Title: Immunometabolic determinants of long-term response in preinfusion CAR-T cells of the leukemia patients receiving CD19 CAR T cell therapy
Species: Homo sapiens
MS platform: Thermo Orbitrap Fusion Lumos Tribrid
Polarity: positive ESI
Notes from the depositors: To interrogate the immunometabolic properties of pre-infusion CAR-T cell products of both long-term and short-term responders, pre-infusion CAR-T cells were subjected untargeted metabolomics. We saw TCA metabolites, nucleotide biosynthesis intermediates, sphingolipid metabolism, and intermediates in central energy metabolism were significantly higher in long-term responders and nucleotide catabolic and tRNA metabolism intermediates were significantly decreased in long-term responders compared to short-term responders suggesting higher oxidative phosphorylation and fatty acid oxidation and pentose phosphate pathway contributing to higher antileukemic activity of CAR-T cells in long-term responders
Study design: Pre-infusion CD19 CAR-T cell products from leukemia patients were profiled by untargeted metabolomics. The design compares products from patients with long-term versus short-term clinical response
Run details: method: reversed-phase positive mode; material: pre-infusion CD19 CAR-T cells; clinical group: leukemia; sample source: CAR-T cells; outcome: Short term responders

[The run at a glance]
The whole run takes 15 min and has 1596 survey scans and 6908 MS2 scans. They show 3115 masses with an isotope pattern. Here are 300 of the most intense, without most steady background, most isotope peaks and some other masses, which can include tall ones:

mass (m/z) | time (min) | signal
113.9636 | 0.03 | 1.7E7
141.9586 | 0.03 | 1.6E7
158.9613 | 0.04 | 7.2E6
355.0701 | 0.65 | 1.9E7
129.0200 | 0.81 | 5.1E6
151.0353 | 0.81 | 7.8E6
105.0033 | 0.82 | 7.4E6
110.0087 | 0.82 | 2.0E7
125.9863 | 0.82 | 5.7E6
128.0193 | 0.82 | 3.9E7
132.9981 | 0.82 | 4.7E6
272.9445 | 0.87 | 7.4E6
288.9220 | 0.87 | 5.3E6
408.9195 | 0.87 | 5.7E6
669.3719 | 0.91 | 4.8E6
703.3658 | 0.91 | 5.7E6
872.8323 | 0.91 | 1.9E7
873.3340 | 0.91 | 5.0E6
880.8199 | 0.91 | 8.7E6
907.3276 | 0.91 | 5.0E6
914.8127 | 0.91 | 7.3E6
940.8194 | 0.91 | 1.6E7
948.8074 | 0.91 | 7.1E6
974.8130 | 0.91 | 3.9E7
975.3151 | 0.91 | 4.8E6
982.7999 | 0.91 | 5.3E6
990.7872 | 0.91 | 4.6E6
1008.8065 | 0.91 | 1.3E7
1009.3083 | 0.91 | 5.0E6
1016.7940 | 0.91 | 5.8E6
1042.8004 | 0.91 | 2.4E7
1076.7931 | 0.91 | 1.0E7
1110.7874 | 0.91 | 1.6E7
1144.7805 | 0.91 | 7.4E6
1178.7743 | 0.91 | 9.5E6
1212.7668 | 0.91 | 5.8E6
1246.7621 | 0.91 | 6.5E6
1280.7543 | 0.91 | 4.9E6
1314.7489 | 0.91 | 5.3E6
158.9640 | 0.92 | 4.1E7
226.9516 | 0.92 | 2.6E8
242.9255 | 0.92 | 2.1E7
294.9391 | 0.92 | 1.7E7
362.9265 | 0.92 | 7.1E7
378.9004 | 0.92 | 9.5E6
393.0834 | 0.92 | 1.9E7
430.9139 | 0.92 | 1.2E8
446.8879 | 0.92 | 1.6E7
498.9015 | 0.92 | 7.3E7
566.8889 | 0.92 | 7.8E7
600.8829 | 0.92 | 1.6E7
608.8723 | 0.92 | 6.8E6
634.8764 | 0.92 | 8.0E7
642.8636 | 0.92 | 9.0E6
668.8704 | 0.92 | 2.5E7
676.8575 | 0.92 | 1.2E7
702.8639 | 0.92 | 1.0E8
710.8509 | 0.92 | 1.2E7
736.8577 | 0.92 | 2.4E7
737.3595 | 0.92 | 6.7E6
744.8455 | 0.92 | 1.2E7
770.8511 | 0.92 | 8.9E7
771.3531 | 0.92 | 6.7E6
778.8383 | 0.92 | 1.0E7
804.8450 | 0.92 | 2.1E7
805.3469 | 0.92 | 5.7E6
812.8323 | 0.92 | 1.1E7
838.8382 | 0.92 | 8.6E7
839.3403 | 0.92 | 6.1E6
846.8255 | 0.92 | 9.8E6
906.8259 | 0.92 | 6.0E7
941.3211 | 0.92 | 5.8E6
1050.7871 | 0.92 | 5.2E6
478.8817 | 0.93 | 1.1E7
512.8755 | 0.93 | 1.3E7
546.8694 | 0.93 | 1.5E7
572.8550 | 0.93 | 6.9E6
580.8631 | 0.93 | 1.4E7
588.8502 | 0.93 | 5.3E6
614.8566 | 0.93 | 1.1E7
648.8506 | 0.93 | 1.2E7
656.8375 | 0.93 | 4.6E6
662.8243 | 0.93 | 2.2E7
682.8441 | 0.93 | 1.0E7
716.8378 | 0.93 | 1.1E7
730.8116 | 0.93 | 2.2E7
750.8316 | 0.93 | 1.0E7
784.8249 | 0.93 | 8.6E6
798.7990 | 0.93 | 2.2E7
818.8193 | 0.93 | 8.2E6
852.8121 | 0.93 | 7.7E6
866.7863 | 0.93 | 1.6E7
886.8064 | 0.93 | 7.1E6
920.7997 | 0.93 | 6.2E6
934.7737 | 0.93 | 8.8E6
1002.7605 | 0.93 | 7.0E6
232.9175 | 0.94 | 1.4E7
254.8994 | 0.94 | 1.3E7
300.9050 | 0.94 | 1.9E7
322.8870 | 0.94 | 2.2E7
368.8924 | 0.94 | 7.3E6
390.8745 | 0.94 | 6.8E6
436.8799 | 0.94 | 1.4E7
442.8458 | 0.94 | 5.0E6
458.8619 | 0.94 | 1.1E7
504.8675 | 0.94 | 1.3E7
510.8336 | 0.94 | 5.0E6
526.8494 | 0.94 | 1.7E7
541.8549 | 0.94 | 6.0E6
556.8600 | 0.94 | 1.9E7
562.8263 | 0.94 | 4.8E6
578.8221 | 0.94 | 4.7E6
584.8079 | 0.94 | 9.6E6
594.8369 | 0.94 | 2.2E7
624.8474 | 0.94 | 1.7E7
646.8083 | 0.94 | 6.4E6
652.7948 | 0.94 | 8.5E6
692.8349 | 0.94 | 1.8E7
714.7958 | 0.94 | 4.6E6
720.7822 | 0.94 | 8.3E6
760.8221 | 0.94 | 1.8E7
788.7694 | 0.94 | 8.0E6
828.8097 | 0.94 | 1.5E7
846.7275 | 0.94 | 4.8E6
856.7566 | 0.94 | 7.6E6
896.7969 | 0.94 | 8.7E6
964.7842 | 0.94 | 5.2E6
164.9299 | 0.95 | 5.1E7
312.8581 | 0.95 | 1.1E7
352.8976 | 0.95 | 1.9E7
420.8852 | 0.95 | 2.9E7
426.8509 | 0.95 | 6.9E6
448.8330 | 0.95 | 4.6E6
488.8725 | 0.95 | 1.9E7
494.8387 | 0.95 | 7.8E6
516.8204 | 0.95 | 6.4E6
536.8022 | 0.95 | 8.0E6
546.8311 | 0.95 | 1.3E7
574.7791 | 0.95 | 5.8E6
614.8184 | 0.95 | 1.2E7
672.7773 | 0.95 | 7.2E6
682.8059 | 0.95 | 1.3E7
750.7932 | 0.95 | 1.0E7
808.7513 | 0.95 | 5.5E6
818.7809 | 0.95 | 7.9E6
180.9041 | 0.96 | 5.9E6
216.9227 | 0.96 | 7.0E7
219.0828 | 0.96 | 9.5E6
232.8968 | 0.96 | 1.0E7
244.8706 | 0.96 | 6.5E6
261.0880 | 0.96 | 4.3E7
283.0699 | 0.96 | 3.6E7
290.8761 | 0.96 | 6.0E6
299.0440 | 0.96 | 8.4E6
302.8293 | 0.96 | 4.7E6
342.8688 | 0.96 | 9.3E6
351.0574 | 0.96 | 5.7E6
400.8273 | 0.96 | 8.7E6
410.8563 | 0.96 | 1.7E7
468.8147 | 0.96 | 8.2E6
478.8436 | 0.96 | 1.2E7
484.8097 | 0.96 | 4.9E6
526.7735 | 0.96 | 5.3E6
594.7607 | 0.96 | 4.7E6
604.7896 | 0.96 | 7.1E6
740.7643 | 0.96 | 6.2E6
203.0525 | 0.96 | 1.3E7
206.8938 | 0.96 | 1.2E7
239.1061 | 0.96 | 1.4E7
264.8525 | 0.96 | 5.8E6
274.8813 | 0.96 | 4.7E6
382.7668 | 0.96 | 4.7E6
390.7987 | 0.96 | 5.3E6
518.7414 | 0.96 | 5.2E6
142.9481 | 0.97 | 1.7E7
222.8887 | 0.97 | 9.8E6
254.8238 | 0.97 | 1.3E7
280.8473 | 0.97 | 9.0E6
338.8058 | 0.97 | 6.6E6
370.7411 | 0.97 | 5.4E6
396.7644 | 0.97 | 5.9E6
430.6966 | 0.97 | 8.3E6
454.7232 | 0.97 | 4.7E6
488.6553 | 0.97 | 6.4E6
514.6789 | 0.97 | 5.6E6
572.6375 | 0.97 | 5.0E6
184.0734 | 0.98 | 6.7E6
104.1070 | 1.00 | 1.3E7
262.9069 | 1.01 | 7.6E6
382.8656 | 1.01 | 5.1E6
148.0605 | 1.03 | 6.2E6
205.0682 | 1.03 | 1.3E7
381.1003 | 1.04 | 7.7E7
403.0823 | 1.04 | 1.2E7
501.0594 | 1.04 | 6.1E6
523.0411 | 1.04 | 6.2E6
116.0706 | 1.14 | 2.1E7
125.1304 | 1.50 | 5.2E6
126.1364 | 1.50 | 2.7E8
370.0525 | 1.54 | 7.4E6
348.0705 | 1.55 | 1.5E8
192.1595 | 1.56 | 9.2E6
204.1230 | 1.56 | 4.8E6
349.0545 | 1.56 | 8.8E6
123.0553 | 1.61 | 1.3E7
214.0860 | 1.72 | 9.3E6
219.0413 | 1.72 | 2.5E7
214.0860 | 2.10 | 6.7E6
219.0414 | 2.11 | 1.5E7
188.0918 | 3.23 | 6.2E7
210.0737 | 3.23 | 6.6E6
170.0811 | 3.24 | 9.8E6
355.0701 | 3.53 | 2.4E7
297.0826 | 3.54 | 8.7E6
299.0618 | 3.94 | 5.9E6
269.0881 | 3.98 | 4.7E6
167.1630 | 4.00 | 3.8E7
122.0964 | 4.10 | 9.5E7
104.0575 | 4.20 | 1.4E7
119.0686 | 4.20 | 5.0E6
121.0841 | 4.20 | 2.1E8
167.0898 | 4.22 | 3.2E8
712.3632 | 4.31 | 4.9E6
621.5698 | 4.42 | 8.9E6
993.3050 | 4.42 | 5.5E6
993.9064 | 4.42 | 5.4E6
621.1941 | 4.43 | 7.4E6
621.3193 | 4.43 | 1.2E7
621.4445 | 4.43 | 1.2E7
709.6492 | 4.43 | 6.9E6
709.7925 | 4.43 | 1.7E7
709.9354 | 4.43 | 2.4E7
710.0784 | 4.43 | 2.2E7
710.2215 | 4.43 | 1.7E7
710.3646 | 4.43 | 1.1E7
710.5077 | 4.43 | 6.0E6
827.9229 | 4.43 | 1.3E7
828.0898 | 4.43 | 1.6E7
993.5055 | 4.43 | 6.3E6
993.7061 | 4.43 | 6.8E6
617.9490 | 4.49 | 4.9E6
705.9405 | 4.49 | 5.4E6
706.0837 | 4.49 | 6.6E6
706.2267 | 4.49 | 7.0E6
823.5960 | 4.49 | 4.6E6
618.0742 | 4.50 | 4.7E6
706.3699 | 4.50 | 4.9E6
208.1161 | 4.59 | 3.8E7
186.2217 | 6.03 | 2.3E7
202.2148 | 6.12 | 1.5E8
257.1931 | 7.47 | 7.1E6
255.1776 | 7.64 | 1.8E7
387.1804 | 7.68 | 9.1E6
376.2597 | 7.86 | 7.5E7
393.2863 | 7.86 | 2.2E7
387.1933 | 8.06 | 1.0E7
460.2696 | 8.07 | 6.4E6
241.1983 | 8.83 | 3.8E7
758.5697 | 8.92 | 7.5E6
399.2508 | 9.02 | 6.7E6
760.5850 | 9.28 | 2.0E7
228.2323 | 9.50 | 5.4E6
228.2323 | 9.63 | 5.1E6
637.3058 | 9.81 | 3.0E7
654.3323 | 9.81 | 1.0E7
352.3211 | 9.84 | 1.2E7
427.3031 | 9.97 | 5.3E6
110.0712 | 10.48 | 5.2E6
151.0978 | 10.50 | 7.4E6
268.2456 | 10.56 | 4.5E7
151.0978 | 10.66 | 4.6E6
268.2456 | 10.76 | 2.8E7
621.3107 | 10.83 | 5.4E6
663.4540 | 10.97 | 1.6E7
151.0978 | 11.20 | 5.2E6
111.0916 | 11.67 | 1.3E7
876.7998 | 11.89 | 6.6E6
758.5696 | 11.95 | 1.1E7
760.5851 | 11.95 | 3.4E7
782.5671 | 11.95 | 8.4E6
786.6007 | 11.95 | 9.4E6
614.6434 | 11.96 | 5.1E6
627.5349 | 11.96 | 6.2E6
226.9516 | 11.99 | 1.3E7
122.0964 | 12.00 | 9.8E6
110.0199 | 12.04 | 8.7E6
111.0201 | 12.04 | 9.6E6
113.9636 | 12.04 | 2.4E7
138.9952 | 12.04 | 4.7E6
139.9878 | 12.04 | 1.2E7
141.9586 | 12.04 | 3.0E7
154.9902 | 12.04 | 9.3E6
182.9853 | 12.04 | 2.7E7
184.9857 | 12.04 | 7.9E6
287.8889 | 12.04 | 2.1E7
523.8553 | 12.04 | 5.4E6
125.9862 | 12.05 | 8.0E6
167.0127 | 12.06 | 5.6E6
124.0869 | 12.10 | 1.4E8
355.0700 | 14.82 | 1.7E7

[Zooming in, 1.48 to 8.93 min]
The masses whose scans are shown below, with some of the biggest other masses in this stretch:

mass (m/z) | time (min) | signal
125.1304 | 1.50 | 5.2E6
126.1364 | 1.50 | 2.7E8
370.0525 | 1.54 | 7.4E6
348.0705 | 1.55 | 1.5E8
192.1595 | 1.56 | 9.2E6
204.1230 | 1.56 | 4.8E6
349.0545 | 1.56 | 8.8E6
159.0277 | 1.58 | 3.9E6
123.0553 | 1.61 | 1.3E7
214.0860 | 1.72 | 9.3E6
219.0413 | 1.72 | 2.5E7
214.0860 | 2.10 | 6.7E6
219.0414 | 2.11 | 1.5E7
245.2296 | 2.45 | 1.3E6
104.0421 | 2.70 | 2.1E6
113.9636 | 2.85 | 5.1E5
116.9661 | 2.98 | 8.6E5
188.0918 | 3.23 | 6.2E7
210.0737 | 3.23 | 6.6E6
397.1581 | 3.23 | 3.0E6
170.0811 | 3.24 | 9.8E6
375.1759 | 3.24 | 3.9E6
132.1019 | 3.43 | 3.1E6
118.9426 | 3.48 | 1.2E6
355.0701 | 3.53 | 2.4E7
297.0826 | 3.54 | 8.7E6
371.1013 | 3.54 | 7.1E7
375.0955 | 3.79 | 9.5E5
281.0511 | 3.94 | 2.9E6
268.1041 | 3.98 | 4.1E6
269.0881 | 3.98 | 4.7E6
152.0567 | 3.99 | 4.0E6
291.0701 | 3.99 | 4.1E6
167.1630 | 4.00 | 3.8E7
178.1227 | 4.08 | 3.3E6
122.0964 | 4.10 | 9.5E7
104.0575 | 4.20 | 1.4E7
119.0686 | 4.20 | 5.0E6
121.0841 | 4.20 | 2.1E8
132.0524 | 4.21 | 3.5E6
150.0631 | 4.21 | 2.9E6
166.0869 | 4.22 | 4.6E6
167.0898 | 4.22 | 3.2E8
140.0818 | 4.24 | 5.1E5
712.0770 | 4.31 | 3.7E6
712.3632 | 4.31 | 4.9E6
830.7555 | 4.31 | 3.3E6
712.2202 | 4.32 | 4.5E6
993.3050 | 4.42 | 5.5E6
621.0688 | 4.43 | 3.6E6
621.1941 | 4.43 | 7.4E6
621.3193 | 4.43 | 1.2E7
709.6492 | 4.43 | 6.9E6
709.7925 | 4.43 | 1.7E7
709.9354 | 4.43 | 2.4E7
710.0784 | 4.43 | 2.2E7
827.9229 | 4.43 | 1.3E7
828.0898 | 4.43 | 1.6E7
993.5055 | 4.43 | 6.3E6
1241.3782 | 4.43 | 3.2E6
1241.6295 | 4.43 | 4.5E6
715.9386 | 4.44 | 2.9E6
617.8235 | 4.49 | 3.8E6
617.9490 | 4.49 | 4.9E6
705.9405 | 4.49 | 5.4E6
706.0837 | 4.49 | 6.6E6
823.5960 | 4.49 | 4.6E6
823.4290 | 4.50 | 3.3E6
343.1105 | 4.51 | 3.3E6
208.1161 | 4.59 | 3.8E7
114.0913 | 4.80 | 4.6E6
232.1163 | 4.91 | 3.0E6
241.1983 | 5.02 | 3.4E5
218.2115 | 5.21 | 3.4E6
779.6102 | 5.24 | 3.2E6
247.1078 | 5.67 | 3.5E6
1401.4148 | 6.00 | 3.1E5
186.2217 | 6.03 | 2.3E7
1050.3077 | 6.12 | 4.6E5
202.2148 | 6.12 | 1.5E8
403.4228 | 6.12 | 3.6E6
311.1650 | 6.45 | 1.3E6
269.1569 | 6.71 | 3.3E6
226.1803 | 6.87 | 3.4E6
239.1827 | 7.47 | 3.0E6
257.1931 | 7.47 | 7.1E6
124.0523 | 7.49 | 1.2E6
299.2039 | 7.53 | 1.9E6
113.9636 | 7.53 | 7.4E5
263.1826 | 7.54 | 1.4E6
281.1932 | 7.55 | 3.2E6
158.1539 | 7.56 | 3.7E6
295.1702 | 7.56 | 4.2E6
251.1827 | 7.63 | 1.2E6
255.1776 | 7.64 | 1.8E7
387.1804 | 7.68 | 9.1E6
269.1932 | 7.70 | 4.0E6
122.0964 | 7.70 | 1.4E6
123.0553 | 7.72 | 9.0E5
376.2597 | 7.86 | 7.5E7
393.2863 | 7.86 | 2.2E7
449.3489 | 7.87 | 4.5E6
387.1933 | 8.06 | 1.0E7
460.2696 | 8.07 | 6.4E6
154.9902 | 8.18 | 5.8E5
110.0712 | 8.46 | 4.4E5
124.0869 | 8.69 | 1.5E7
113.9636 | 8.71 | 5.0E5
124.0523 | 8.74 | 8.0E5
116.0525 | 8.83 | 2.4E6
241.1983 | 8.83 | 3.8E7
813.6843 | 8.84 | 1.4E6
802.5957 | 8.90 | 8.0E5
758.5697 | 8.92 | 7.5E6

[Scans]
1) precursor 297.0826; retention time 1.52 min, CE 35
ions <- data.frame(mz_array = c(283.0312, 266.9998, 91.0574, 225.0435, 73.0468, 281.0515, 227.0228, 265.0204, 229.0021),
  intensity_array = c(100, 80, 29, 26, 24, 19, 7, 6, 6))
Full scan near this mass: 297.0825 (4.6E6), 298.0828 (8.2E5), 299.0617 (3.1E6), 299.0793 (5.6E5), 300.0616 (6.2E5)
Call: Reads as siloxane background ion.

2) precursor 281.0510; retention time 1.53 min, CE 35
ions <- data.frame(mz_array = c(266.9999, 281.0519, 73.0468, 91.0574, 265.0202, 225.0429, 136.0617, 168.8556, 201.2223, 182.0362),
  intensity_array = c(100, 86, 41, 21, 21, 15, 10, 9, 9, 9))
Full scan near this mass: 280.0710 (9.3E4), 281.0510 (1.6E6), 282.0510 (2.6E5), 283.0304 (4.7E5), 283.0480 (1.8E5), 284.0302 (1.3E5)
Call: Reads as siloxane background ion.

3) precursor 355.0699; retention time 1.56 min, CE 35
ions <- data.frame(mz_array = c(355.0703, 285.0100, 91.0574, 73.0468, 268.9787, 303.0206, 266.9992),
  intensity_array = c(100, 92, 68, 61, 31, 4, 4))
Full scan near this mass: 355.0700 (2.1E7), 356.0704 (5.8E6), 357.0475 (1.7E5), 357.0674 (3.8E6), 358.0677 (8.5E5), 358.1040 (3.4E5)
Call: Reads as siloxane background ion.

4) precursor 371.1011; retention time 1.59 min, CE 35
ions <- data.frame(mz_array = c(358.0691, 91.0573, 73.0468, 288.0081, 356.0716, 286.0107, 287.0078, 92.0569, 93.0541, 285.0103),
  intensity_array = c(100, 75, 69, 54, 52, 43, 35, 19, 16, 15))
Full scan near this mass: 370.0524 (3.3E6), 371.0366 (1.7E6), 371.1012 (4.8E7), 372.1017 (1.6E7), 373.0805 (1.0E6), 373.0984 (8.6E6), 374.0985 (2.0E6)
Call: Reads as metal adduct ion.

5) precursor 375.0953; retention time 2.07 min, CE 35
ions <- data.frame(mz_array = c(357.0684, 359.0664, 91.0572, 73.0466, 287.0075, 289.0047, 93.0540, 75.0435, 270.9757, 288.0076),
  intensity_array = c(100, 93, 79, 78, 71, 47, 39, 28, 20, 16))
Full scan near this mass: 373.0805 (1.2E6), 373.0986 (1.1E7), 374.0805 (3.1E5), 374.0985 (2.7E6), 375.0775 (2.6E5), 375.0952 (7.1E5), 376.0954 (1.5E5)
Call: Fragments with one fitting formula: 93.0540 C3H9O3+, 75.0435 C3H7O2+.

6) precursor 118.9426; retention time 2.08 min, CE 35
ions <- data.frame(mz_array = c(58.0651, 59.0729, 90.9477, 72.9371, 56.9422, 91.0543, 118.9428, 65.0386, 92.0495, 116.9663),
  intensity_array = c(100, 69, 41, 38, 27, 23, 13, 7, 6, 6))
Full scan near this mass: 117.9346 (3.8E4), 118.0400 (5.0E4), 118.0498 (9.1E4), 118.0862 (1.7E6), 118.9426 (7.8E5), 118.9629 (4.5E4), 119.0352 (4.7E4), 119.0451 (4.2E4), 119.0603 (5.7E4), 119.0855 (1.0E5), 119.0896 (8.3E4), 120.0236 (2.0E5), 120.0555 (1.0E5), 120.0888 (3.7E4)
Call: Reads as iron adduct ion (FeCH3O3+). This scan alone may not settle the call.

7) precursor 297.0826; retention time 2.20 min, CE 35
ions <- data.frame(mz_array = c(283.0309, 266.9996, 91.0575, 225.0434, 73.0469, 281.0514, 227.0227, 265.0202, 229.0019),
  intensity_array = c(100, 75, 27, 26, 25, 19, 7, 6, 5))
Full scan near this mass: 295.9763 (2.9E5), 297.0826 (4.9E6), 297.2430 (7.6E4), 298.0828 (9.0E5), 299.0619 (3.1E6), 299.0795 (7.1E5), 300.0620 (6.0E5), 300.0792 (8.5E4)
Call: Reads as siloxane background ion.

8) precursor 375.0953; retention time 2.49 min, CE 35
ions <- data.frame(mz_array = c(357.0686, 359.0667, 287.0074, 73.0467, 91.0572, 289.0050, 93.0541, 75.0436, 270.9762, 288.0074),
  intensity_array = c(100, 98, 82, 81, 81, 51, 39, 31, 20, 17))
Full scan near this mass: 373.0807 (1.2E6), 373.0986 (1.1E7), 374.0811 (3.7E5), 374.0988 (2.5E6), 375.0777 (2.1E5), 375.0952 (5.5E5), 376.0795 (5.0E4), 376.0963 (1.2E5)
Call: Fragments with one fitting formula: 93.0541 C3H9O3+, 75.0436 C3H7O2+.

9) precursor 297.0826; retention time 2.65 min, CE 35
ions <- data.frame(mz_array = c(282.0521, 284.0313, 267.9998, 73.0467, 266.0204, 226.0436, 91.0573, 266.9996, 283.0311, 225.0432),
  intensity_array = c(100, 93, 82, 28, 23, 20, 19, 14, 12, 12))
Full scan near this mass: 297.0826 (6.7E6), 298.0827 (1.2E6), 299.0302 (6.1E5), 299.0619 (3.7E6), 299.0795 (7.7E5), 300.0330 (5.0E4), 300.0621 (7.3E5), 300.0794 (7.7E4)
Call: Reads as metal adduct ion.

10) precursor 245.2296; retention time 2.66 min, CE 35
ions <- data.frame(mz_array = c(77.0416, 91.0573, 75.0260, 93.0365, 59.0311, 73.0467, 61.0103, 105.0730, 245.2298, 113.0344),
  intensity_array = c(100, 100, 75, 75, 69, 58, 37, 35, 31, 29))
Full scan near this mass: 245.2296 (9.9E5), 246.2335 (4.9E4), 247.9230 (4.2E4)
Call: Candidate ion formulas, none certain: C15H33S+ 0.12.

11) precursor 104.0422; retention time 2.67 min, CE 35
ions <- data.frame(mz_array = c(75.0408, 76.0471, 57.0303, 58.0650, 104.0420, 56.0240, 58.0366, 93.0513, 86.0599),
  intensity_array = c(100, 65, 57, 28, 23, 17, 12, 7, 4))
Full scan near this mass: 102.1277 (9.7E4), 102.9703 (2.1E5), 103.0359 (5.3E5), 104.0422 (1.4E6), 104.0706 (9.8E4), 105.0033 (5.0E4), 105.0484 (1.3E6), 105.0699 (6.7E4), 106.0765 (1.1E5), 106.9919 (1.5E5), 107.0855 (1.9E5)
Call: Neutral losses: CO to 76.0471.

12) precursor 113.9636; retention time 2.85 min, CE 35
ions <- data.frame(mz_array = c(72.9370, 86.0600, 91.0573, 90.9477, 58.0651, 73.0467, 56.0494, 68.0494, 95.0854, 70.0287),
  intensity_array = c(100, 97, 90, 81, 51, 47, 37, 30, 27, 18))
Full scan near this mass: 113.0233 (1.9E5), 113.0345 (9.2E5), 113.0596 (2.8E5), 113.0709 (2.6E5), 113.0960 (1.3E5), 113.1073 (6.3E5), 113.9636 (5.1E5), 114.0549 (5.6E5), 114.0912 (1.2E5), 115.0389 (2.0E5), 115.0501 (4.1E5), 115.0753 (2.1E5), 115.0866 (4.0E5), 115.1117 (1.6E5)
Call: Unassigned. The spectrum may be mixed.

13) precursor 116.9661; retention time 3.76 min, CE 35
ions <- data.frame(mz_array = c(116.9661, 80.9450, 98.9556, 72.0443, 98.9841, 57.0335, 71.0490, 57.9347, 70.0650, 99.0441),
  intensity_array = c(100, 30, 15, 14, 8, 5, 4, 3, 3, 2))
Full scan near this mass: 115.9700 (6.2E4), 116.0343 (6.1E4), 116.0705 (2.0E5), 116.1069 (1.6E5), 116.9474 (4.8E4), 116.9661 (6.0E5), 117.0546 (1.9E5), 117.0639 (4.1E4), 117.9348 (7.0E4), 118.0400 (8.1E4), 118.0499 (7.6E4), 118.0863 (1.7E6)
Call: Neutral losses: H2O to 98.9556, 2 H2O to 80.9450.

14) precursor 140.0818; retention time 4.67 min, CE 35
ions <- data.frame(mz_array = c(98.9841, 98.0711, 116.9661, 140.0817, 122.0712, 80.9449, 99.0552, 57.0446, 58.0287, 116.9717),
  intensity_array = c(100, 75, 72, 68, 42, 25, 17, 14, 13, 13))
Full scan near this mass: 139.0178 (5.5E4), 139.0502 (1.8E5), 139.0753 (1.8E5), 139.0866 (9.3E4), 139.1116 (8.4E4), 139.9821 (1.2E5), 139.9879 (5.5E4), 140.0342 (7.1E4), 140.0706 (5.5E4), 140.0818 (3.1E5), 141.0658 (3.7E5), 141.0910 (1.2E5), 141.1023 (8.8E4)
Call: Ion formula probably C6H10N3O+. The spectrum may be mixed.

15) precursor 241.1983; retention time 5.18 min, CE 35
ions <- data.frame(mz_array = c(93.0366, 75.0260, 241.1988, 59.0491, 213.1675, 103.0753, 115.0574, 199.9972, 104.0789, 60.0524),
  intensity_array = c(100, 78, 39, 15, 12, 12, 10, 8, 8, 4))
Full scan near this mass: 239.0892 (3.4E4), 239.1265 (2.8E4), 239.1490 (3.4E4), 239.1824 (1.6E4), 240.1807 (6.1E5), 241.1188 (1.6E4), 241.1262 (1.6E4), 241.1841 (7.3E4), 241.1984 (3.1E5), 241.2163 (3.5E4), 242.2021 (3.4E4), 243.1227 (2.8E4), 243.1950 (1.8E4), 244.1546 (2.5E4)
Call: Neutral losses: C2H4 to 213.1675.

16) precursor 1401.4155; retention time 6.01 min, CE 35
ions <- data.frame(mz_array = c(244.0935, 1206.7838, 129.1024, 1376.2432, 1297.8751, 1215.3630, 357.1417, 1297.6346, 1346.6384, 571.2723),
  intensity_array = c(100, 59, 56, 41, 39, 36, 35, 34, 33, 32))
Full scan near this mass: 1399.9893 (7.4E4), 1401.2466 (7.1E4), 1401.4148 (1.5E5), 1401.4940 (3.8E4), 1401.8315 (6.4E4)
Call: Fragments with one fitting formula: 129.1024 C6H13N2O+. The spectrum may be mixed.

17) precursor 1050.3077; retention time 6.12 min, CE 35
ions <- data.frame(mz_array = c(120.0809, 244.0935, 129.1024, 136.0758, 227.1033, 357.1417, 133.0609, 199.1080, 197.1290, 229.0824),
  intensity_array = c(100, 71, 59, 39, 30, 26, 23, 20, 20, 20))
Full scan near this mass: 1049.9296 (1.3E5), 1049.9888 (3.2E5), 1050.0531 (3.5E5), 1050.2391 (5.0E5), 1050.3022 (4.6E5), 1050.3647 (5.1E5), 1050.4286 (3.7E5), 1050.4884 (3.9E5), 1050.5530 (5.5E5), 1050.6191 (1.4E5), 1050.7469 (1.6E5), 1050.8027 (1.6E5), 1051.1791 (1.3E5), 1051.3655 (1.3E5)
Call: Fragments with one fitting formula: 136.0758 C8H10NO+, 129.1024 C6H13N2O+, 120.0809 C8H10N+. Possible markers: 136.0758 (tyrosine immonium), 120.0809 (phenylalanine immonium). The spectrum may be mixed.

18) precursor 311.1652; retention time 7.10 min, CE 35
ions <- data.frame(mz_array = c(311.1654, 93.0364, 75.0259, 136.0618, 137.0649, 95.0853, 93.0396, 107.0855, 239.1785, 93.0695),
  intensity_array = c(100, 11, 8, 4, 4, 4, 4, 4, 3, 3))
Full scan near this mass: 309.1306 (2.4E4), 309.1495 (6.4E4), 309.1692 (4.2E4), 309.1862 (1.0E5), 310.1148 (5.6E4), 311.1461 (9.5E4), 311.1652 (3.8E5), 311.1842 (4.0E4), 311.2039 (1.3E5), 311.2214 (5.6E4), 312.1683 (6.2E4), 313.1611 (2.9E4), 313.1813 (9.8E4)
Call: Fragments with one fitting formula: 136.0618 C5H6N5+, 107.0855 C8H11+, 95.0853 C7H11+, 93.0695 C7H9+. Possible markers: 136.0618 (protonated adenine). Candidate ion formulas, none certain: C13H23N6OS+ 0.39.

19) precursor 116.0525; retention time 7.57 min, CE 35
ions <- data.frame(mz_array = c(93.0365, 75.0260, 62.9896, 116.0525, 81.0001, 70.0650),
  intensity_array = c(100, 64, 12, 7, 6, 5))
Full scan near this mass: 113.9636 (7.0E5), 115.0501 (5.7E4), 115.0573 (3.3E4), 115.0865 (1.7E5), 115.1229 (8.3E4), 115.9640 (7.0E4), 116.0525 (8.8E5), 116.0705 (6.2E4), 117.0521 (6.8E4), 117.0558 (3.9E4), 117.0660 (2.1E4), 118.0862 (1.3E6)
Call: Reads as aluminium adduct ion (AlC3H9N2O+).

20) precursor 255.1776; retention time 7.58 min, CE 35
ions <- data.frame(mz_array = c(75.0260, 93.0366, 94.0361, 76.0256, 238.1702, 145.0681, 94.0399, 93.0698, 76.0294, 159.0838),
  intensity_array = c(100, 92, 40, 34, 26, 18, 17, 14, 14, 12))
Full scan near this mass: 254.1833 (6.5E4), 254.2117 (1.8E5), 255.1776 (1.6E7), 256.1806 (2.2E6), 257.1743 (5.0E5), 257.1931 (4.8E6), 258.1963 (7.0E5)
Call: Fragments with one fitting formula: 93.0698 C7H9+.

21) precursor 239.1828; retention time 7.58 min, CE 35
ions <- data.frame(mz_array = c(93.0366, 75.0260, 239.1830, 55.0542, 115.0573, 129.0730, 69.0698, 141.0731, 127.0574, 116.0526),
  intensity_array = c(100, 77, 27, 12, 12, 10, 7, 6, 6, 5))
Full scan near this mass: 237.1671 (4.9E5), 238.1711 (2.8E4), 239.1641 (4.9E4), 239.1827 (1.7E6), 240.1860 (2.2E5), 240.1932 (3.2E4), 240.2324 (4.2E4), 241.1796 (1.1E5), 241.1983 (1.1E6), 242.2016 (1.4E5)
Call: Fragments with one fitting formula: 69.0698 C5H9+, 55.0542 C4H7+.

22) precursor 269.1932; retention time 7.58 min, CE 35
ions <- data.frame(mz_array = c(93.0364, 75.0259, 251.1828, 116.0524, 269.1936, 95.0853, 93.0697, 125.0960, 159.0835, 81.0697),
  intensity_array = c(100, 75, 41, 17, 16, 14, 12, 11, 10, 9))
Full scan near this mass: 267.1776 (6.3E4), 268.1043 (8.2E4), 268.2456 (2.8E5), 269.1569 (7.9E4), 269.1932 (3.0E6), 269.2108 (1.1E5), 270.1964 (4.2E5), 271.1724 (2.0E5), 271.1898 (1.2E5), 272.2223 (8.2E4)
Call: Neutral losses: H2O to 251.1828. Candidate ion formulas, none certain: C16H29OS+ 0.89. Under C16H29OS+: assigned product ions: 251.1828 C16H27S+, 159.0835 C8H15OS+, 125.0960 C8H13O+, 95.0853 C7H11+, 93.0697 C7H9+, 93.0364 C3H9OS+, 81.0697 C6H9+, 75.0259 C3H7S+.

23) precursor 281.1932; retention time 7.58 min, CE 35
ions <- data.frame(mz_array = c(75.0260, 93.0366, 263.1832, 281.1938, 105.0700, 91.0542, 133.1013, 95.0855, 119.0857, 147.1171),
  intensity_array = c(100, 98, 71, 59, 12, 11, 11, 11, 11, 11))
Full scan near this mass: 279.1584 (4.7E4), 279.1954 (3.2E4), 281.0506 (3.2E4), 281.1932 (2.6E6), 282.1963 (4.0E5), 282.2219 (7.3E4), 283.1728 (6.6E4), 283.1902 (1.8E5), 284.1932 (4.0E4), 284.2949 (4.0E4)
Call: Neutral losses: H2O to 263.1832. Candidate ion formulas, none certain: C17H29OS+ 0.88. Under C17H29OS+: fragment formulas: 263.1832 C17H27S+, 147.1171 C11H15+, 133.1013 C10H13+, 119.0857 C9H11+, 105.0700 C8H9+, 95.0855 C7H11+, 93.0366 C3H9OS+, 91.0542 C7H7+, 75.0260 C3H7S+.

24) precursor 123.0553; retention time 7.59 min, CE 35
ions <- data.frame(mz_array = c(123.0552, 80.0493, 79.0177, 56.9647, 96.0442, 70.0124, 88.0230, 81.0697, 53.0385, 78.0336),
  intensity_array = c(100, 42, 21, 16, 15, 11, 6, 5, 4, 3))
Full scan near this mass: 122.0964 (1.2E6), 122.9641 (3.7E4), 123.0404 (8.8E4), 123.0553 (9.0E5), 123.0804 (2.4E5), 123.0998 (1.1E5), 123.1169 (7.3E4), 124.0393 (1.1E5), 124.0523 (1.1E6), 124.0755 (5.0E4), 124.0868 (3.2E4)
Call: Likely Nicotinamide, NC(=O)c1cccnc1 (C6H6N2O, [M+H]+).
Ranked candidates for C6H6N2O [M+H]+: Nicotinamide, NC(=O)c1cccnc1, p=87% | other, p=13%
Peak assignments: 123.0552 C6H7N2O+ (precursor) | 96.0442 C5H6NO+ (HCN lost) | 80.0493 C5H6N+ (HNCO lost) | 79.0177 C5H3O+ (CH4N2 lost) | 78.0336 C5H4N+ (CH3NO lost) | 53.0385 C4H5+ (C2H2N2O lost)

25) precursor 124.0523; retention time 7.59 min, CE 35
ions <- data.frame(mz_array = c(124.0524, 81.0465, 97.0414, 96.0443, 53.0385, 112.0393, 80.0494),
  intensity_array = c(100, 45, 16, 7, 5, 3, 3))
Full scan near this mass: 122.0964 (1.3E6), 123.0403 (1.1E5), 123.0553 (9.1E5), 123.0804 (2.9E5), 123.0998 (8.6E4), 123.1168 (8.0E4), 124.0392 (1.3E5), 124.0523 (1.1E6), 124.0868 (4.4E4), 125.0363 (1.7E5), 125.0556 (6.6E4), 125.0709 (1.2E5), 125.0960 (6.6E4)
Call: Neutral losses: HCN to 97.0414, HNCO to 81.0465. Fragments with one fitting formula: 96.0443 C5H6NO+, 80.0494 C5H6N+, 53.0385 C4H5+. Candidate ion formulas, none certain: C3H11NO2P+ 0.14.

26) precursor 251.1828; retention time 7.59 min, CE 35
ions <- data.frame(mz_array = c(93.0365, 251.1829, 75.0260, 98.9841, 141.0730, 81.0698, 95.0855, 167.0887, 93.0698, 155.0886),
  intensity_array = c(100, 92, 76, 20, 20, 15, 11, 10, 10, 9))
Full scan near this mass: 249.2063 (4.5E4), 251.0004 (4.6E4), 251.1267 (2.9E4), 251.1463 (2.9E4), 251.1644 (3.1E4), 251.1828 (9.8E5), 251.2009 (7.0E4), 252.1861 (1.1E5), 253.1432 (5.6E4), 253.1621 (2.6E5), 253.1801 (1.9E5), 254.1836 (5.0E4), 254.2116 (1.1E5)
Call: Fragments with one fitting formula: 95.0855 C7H11+, 93.0698 C7H9+, 81.0698 C6H9+.

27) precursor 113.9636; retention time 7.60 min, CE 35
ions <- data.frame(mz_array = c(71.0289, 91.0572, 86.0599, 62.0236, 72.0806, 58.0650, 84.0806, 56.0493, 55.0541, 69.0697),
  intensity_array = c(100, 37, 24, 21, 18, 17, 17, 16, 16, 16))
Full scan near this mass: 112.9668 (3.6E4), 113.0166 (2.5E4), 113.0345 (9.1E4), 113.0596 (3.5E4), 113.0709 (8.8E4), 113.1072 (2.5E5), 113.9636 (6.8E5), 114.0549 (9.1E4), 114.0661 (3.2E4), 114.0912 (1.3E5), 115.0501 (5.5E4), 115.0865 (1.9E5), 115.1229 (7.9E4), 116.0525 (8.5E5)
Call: No confident match or formula.

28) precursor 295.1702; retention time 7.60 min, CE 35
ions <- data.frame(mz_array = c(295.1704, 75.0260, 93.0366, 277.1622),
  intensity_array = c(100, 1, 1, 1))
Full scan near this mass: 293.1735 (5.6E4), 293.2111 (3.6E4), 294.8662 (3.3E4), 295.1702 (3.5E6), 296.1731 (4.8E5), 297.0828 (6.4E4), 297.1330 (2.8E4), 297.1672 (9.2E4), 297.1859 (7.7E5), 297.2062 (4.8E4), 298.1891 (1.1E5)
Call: Reads as siloxane background ion. This scan alone may not settle the call.

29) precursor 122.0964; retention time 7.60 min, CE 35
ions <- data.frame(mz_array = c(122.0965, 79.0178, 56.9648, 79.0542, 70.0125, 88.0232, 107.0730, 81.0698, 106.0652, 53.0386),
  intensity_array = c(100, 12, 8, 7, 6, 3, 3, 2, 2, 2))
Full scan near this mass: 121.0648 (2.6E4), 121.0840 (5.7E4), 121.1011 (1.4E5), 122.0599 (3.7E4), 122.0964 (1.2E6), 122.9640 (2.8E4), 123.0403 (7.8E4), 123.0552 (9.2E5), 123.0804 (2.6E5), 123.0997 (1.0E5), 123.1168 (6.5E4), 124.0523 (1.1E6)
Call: Likely formula C8H11N ([M+H]+, ion C8H12N+).

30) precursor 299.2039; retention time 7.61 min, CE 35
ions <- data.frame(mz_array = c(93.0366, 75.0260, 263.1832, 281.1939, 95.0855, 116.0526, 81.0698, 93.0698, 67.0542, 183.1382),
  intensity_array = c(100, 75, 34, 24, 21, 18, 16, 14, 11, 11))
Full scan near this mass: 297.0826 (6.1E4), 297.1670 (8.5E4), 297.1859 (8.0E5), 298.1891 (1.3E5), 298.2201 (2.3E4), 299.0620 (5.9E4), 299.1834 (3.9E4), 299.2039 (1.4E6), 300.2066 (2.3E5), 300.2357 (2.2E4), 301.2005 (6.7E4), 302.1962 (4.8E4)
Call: Ion formula probably C17H31O2S+.
Peak assignments: 281.1939 C17H29OS+ (H2O lost) | 263.1832 C17H27S+ (2 H2O lost) | 183.1382 C11H19O2+ (C6H12S lost) | 95.0855 C7H11+ | 93.0698 C7H9+ | 93.0366 C3H9OS+ | 81.0698 C6H9+ | 75.0260 C3H7S+ | 67.0542 C5H7+

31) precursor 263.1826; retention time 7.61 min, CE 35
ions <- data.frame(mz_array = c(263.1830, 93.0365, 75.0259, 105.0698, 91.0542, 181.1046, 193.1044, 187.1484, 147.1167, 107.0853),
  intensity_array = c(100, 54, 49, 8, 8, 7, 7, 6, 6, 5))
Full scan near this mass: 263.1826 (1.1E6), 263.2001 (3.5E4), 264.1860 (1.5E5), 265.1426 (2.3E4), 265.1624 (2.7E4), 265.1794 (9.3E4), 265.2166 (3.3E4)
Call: Comes out with scan 30, and together they fit one molecule, C17H30O2S, as [M+H]+ there and [M+H-2H2O]+ here. Without that clue: Fragments with one fitting formula: 147.1167 C11H15+, 107.0853 C8H11+, 105.0698 C8H9+, 91.0542 C7H7+.

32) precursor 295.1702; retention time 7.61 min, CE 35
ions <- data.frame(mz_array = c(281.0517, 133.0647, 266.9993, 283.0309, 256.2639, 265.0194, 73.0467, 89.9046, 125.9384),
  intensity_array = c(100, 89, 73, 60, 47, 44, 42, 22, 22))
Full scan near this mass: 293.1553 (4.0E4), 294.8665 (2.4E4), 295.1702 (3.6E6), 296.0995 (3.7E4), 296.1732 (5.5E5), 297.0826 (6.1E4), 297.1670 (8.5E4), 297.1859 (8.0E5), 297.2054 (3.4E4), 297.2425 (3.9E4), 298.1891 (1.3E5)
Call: Reads as siloxane background ion.

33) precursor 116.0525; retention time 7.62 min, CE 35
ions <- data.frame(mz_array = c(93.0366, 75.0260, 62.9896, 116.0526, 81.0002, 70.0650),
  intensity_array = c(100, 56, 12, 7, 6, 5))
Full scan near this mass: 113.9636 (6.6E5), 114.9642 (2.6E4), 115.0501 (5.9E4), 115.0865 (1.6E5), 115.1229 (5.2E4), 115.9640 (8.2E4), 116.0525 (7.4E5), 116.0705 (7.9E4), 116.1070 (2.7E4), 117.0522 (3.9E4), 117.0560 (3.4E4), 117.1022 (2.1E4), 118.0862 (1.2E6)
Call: Reads as aluminium adduct ion (AlC3H9N2O+).

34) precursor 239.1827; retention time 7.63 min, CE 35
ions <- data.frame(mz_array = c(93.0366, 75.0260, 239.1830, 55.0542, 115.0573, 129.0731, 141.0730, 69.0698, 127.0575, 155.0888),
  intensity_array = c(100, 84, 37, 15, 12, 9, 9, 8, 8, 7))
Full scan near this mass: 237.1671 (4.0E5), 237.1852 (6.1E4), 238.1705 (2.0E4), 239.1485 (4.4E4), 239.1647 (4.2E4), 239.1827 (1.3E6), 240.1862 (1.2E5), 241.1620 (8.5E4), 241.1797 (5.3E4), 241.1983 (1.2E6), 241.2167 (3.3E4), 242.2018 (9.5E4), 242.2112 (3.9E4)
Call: Fragments with one fitting formula: 69.0698 C5H9+, 55.0542 C4H7+.

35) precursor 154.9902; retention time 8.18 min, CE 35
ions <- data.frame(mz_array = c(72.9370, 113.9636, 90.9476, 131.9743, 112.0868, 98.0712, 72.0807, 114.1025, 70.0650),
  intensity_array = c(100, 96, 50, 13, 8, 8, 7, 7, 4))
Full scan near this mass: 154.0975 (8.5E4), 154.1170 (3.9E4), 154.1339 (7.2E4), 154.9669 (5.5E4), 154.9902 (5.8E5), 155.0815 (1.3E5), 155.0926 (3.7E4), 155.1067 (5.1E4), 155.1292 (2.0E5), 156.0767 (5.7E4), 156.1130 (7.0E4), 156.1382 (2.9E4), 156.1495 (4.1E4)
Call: No confident match or formula. The spectrum may be mixed.

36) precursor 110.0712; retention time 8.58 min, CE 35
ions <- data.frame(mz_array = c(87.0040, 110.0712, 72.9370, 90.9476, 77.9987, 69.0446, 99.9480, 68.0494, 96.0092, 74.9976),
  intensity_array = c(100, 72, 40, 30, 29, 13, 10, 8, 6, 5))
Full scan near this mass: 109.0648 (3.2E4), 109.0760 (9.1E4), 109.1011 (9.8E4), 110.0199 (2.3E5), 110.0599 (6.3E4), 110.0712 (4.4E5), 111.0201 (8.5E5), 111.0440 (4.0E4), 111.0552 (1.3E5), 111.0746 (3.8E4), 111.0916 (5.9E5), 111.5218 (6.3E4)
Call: Ion formula probably C5H8N3+. This scan alone may not settle the call. Some main peaks are unassigned, so the spectrum may be mixed.

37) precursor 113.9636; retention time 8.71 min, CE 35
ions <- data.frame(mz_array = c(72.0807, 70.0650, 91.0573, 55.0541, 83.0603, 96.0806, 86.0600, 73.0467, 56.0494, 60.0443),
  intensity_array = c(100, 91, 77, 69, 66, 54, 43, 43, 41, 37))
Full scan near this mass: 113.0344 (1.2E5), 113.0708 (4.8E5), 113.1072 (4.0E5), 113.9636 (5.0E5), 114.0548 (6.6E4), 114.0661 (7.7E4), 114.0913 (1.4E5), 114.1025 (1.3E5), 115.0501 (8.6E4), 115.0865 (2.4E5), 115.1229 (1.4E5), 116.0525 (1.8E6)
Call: Unassigned. The spectrum may be mixed.

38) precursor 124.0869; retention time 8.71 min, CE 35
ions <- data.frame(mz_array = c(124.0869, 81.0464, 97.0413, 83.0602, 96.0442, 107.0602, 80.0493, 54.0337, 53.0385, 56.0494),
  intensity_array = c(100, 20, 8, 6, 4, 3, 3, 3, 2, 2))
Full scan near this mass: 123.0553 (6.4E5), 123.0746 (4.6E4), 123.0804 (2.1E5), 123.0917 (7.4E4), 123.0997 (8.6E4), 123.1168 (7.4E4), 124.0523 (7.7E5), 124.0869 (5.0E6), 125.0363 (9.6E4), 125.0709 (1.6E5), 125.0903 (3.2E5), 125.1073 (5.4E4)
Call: Likely formula C6H9N3 ([M+H]+, ion C6H10N3+).

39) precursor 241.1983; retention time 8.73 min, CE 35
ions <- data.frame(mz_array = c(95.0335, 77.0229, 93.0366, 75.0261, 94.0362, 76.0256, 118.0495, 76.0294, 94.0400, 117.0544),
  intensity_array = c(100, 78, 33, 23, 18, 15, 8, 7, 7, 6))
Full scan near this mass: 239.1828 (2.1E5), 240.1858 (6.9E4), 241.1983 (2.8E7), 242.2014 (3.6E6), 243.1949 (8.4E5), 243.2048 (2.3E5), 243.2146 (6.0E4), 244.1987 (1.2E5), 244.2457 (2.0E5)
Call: Unknown.

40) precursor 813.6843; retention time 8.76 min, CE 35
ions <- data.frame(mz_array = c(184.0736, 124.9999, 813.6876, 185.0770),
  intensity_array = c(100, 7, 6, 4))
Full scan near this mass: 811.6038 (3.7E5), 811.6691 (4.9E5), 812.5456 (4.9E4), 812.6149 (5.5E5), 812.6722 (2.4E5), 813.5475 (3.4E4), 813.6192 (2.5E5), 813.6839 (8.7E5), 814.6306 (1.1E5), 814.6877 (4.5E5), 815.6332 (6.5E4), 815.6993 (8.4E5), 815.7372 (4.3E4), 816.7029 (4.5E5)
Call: Likely formula C47H93N2O6P ([M+H]+, ion C47H94N2O6P+). Class: Sphingolipids.
Peak assignments: 813.6876 C47H94N2O6P+ (precursor) | 184.0736 C5H15NO4P+ | 124.9999 C2H6O4P+

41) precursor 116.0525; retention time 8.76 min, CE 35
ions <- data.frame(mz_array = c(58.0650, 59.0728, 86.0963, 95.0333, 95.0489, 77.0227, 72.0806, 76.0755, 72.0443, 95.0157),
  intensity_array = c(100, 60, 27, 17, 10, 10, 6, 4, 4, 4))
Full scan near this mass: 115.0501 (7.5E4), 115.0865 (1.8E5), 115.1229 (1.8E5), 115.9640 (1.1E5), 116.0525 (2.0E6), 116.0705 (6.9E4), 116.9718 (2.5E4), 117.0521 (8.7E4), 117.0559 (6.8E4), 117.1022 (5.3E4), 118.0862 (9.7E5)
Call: Reads as aluminium adduct ion (AlC3H9N2O+). This scan alone may not settle the call.

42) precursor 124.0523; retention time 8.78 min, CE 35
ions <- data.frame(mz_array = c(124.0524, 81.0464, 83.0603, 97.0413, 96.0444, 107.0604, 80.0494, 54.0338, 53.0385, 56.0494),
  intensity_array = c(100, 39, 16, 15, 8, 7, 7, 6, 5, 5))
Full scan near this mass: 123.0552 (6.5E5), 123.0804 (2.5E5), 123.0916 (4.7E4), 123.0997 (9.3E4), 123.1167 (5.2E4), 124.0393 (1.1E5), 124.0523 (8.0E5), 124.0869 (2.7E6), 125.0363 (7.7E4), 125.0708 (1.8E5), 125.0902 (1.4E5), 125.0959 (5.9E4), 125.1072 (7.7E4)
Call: Neutral losses: HCN to 97.0413, HNCO to 81.0464. Fragments with one fitting formula: 96.0444 C5H6NO+, 80.0494 C5H6N+, 56.0494 C3H6N+, 54.0338 C3H4N+, 53.0385 C4H5+. The spectrum may be mixed.

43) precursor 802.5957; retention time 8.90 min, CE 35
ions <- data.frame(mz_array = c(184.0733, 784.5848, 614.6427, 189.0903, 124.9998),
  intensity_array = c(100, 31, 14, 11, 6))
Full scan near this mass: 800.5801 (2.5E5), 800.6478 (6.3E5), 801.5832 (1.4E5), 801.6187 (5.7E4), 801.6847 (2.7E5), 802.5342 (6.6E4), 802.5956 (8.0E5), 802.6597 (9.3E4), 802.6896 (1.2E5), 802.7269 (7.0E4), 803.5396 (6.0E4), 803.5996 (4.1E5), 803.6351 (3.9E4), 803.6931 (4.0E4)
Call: Likely the lipid PC 36:2;O (C44H84NO9P, [M+H]+).
Peak assignments: 784.5848 C44H83NO8P+ (H2O lost) | 189.0903 C12H13O2+ | 184.0733 C5H15NO4P+ | 124.9998 C2H6O4P+

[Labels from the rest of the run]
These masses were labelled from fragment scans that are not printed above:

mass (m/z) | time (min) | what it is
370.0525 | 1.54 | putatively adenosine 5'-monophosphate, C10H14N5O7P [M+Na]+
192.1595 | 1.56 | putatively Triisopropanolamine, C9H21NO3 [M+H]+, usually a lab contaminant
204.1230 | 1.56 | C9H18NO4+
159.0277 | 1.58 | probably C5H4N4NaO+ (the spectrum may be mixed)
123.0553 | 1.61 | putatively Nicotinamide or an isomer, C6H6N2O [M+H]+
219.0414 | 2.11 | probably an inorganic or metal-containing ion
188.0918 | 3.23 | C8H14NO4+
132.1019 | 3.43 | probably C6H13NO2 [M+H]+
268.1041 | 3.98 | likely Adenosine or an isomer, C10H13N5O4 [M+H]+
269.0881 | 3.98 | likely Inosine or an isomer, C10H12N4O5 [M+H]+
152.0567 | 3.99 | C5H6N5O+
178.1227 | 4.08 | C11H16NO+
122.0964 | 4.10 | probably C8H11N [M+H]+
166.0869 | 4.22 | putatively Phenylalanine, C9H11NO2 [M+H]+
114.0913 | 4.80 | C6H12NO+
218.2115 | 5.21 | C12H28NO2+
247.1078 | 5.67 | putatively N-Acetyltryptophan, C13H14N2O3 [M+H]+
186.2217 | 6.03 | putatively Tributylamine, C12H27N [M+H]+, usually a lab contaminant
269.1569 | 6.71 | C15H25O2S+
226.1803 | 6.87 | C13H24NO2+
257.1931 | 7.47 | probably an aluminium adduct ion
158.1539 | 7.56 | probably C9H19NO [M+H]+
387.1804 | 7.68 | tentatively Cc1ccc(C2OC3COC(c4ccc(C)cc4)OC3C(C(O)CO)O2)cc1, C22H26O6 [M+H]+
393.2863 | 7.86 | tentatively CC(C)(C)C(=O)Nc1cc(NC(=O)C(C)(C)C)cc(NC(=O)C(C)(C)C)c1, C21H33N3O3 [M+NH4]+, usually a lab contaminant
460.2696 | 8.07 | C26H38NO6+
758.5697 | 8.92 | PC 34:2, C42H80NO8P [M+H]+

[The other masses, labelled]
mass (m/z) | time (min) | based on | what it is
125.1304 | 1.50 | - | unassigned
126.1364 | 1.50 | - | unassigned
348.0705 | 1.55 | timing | probably [M+H]+ of the molecule that gives 370.0525 (putatively adenosine 5'-monophosphate)
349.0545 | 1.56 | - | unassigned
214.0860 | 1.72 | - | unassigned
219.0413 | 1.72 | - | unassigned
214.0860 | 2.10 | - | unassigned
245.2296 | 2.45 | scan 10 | unassigned
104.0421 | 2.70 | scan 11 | unassigned
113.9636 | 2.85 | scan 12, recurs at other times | unassigned (perhaps background, or a peak's tail)
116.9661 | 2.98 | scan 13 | unassigned
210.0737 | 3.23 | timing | probably [M+Na]+ of the molecule that gives 188.0918 (C8H13NO4)
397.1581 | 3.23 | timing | probably [2M+Na]+ of the molecule that gives 188.0918 (C8H13NO4)
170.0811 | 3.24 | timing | probably [M+H-H2O]+ of the molecule that gives 188.0918 (C8H13NO4)
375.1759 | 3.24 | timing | probably [2M+H]+ of the molecule that gives 188.0918 (C8H13NO4)
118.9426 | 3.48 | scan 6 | probably an iron adduct ion
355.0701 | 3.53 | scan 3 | probably a siloxane background ion
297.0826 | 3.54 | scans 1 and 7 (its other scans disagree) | probably a siloxane background ion
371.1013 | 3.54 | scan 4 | probably a metal adduct ion
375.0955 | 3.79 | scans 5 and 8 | unassigned
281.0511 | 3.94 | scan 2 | probably a siloxane background ion
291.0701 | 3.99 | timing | probably [M+Na]+ of the molecule that gives 269.0881 (likely Inosine or an isomer)
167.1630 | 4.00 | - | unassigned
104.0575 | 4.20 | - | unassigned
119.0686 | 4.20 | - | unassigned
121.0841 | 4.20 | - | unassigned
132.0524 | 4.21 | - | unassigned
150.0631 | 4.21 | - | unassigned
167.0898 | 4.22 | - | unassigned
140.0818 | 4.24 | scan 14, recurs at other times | tentatively C6H10N3O+ (the spectrum may be mixed) (perhaps background, or a peak's tail)
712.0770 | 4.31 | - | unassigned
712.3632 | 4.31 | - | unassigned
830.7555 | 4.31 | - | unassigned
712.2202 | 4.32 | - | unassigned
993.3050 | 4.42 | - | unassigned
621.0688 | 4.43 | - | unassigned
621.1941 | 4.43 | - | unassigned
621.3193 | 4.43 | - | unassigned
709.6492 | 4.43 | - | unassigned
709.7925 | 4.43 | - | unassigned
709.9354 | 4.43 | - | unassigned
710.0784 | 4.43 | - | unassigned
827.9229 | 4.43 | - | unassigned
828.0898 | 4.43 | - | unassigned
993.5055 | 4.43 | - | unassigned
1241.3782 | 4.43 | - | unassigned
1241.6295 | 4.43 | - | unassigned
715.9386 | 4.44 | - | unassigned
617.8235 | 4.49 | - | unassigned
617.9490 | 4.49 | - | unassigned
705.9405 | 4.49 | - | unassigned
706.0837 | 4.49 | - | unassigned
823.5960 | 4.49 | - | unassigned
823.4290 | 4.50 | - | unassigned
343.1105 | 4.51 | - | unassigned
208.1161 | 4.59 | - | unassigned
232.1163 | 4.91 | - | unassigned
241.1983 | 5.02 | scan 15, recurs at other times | unassigned (perhaps background, or a peak's tail)
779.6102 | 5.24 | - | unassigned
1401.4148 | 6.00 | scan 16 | unassigned
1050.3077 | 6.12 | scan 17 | unassigned
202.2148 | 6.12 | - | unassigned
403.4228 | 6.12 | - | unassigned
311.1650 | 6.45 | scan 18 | unassigned
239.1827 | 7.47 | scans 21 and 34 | unassigned
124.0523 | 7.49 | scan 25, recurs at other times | unassigned (perhaps background, or a peak's tail)
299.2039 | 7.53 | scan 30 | tentatively C17H31O2S+, which with 281.1932 and 263.1826 fits [M+H]+ of C17H30O2S
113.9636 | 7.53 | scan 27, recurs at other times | unassigned (perhaps background, or a peak's tail)
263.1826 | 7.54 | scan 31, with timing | probably [M+H-2H2O]+ of the molecule that gives 299.2039 (tentatively C17H30O2S)
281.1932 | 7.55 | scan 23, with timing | probably [M+H-H2O]+ of the molecule that gives 299.2039 (tentatively C17H30O2S)
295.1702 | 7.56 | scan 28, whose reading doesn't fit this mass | unassigned
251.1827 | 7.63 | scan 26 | unassigned
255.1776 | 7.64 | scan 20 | unassigned
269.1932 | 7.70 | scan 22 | unassigned
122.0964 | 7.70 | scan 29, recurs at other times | probably C8H11N [M+H]+ (perhaps background, or a peak's tail)
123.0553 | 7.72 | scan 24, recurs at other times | likely Nicotinamide, C6H6N2O [M+H]+ (perhaps background, or a peak's tail)
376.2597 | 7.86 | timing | probably [M+H]+ of the molecule that gives 393.2863 (C21H33N3O3), usually a lab contaminant
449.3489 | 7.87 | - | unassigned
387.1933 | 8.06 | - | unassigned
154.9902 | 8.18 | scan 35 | unassigned
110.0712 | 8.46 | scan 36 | tentatively C5H8N3+ (the spectrum may be mixed)
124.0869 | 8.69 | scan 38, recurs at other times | probably C6H9N3 [M+H]+ (perhaps background, or a peak's tail)
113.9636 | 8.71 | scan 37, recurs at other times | unassigned (perhaps background, or a peak's tail)
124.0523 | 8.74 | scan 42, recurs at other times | unassigned (perhaps background, or a peak's tail)
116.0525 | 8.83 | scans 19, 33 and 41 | probably an aluminium adduct ion
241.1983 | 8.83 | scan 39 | unassigned
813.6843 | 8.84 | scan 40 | probably C47H93N2O6P [M+H]+
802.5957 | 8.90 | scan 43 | likely PC 36:2;O, C44H84NO9P [M+H]+

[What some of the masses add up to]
- At 1.54 min, 2 masses probably come from one molecule, putatively adenosine 5'-monophosphate (C10H14N5O7P): 370.0525 [M+Na]+ and 348.0705 [M+H]+.
- At 3.23 min, 5 masses probably come from one molecule, C8H13NO4: 188.0918 [M+H]+, 210.0737 [M+Na]+, 170.0811 [M+H-H2O]+, 375.1759 [2M+H]+ and 397.1581 [2M+Na]+.
- At 3.98 min, 2 masses probably come from one molecule, likely Inosine or an isomer (C10H12N4O5): 269.0881 [M+H]+ and 291.0701 [M+Na]+.
- At 7.53 min, 3 masses probably come from one molecule, C17H30O2S: 299.2039 [M+H]+, 281.1932 [M+H-H2O]+ and 263.1826 [M+H-2H2O]+.
- At 7.86 min, 2 masses probably come from one molecule, tentatively CC(C)(C)C(=O)Nc1cc(NC(=O)C(C)(C)C)cc(NC(=O)C(C)(C)C)c1 (C21H33N3O3), usually a lab contaminant: 393.2863 [M+NH4]+ and 376.2597 [M+H]+.